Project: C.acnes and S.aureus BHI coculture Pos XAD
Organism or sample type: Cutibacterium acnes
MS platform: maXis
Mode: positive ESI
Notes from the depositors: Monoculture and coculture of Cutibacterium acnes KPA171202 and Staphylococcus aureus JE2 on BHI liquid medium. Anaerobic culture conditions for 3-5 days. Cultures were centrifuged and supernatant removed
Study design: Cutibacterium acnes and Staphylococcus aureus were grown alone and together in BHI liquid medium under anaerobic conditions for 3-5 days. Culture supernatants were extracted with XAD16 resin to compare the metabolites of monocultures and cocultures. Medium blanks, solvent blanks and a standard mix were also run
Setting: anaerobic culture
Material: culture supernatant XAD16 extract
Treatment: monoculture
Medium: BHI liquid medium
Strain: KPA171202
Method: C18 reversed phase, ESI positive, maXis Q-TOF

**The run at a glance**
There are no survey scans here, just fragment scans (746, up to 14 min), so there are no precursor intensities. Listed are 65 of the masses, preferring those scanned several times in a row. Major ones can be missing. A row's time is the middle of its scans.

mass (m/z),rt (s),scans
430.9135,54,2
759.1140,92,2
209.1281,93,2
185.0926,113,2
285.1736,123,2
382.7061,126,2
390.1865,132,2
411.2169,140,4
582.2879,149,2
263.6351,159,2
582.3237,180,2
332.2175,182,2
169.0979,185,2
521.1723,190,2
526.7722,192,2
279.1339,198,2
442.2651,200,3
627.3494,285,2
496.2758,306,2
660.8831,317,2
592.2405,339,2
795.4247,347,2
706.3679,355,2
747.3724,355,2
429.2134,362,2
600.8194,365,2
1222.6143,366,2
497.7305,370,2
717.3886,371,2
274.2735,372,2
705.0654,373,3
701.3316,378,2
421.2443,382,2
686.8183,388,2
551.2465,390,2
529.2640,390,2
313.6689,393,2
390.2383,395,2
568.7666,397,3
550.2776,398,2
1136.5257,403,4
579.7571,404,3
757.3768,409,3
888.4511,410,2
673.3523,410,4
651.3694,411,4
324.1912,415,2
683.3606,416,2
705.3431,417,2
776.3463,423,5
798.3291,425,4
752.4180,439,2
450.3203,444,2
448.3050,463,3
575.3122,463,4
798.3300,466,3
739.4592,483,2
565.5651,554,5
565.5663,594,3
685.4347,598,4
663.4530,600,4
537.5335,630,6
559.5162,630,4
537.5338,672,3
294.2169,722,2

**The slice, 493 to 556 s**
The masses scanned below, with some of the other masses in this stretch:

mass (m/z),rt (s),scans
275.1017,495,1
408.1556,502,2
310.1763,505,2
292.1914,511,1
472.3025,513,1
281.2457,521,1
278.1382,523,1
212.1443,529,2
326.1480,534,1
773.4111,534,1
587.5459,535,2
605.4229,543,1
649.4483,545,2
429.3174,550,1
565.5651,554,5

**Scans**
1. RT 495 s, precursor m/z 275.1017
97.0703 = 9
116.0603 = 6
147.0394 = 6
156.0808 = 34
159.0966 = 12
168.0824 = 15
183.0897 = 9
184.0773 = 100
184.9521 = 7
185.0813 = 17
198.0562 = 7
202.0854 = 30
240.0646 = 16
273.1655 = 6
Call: Likely formula C14H14N2O4 ([M+H]+, ion C14H15N2O4+). This scan alone may not settle the call. (p = 0.88).
Possible structures for C14H14N2O4 [M+H]+ (probability): CC1(C(=O)O)NC(C(=O)O)Cc2c1[nH]c1ccccc21 (22%); O=C(O)CC1NC(C(=O)O)Cc2c1[nH]c1ccccc21 (in silico) (7%); other (71%)
Assigned peaks: 156.0808 C11H10N+; 168.0824 C12H10N+; 184.0773 C12H10NO+; 198.0562 C12H8NO2+

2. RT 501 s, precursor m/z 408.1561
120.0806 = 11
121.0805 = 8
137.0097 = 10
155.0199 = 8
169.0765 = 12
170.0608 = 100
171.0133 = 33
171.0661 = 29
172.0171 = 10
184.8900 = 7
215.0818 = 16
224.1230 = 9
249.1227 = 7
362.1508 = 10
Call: Ion formula probably C22H22N3O5+. This scan alone may not settle the call. (p = 0.72).
Assigned peaks: 120.0806 C8H10N+; 169.0765 C11H9N2+; 170.0608 C11H8NO+; 215.0818 C12H11N2O2+; 362.1508 C21H20N3O3+

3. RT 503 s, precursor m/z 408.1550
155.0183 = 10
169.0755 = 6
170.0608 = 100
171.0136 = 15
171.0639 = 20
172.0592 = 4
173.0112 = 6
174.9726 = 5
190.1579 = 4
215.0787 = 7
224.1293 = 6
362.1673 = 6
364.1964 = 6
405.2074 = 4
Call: Likely formula C22H21N3O5 ([M+H]+, ion C22H22N3O5+). This scan alone may not settle the call. (p = 0.74).
Assigned peaks: 170.0608 C11H8NO+

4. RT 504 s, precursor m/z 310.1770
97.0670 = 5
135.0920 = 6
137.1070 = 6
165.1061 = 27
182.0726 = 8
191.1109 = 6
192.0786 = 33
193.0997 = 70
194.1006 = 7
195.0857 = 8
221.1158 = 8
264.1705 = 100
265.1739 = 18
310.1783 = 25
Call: Likely formula C15H23N3O4 ([M+H]+, ion C15H24N3O4+). (p = 0.84). Likely class: Carboxylic acids and derivatives. This scan alone may not settle the call.
Assigned peaks: 135.0920 C8H11N2+; 137.1070 C8H13N2+; 264.1705 C14H22N3O2+; 310.1783 C15H24N3O4+ precursor

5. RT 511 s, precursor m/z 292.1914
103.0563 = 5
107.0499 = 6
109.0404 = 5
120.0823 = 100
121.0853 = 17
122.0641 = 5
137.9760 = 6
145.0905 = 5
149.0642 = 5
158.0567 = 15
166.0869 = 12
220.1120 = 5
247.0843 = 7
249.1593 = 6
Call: Ion formula C17H26NO3+; adduct and structure open. This scan alone may not settle the call. Much of the strong signal is not assigned to this ion.

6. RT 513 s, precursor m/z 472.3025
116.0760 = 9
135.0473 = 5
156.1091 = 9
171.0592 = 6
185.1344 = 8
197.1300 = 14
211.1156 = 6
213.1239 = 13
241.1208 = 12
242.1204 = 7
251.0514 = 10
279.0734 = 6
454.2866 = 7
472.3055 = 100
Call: Tentatively glycodeoxycholic acid, CC(CCC(=O)NCC(=O)O)C1CCC2C3CCC4CC(O)CCC4(C)C3CC(O)C12C or a related isomer (C26H43NO5, [M+Na]+).

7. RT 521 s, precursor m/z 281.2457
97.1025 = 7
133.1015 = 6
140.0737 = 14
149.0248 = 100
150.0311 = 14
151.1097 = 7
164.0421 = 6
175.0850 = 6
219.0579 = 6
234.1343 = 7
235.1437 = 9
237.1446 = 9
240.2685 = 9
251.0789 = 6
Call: Unknown.

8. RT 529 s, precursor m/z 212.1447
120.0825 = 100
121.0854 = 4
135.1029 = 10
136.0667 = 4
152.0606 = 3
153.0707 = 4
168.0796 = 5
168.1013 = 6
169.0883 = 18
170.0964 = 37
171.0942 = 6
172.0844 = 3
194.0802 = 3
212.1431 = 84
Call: Low-mass fragments fit 170.0964 C12H12N+.

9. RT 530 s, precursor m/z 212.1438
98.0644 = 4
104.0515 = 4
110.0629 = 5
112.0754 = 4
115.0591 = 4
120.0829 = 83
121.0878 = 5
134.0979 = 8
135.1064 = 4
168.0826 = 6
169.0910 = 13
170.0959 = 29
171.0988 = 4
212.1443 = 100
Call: Ion formula C15H18N+; adduct and structure open. This scan alone may not settle the call.

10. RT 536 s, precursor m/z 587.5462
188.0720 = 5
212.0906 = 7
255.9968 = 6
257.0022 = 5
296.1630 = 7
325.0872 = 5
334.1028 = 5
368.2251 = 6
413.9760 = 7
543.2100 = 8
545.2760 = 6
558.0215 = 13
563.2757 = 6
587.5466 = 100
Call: Ion formula probably C36H72N2NaO2+. This ion alone may not settle the call.

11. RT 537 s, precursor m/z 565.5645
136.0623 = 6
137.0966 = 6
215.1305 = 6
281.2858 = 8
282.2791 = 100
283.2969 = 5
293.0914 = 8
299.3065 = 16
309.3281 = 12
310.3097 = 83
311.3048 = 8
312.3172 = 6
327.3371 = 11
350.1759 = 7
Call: Tentatively N-[2-(hexadecanoylamino)ethyl]octadecanamide, CCCCCCCCCCCCCCCCCC(=O)NCCNC(=O)CCCCCCCCCCCCCCC or a related isomer (C36H72N2O2, [M+H]+). This scan alone may not settle the call. (p = 0.69).
Assigned peaks: 137.0966 C9H13O+; 281.2858 C19H37O+; 282.2791 C18H36NO+; 299.3065 C18H39N2O+; 309.3281 C20H41N2+; 310.3097 C20H40NO+; 327.3371 C20H43N2O+

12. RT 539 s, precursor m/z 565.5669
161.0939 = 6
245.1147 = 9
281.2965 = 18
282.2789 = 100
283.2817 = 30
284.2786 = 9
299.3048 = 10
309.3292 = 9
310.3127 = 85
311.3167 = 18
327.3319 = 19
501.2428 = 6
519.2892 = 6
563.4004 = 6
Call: Ion formula probably C36H73N2O2+. (p = 0.58).
Possible structures for C36H72N2O2 [M+H]+ (probability): N-[2-(hexadecanoylamino)ethyl]octadecanamide, CCCCCCCCCCCCCCCCCC(=O)NCCNC(=O)CCCCCCCCCCCCCCC (21%); N-[4-(hexadecanoylamino)butyl]hexadecanamide, CCCCCCCCCCCCCCCC(=O)NCCCCNC(=O)CCCCCCCCCCCCCCC (8%); other (71%)
Assigned peaks: 281.2965 C18H37N2+; 282.2789 C18H36NO+; 309.3292 C20H41N2+; 310.3127 C20H40NO+

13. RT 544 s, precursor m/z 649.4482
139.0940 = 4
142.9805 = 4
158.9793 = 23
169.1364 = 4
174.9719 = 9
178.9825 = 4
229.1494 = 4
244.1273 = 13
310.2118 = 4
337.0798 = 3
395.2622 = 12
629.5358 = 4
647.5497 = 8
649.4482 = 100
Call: Ion formula C32H66NaO11+; adduct and structure open. This ion alone may not settle the call.

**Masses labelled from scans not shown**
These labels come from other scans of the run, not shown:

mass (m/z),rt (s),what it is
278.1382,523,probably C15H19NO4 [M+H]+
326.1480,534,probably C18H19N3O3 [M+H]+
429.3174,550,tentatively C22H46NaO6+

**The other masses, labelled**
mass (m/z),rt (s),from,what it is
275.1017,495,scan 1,probably C14H14N2O4 [M+H]+
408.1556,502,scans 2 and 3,probably C22H21N3O5 [M+H]+
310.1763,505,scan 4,probably C15H23N3O4 [M+H]+
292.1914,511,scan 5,probably C17H26NO3+ (the spectrum may be mixed)
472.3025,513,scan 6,"tentatively glycodeoxycholic acid or an isomer, C26H43NO5 [M+Na]+"
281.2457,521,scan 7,unlabelled
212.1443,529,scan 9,probably C15H18N+
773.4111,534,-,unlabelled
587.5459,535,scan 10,tentatively C36H72N2NaO2+
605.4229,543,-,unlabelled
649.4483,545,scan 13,probably C32H66NaO11+
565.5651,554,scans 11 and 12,"tentatively N-[2-(hexadecanoylamino)ethyl]octadecanamide or an isomer, C36H72N2O2 [M+H]+, usually a lab contaminant"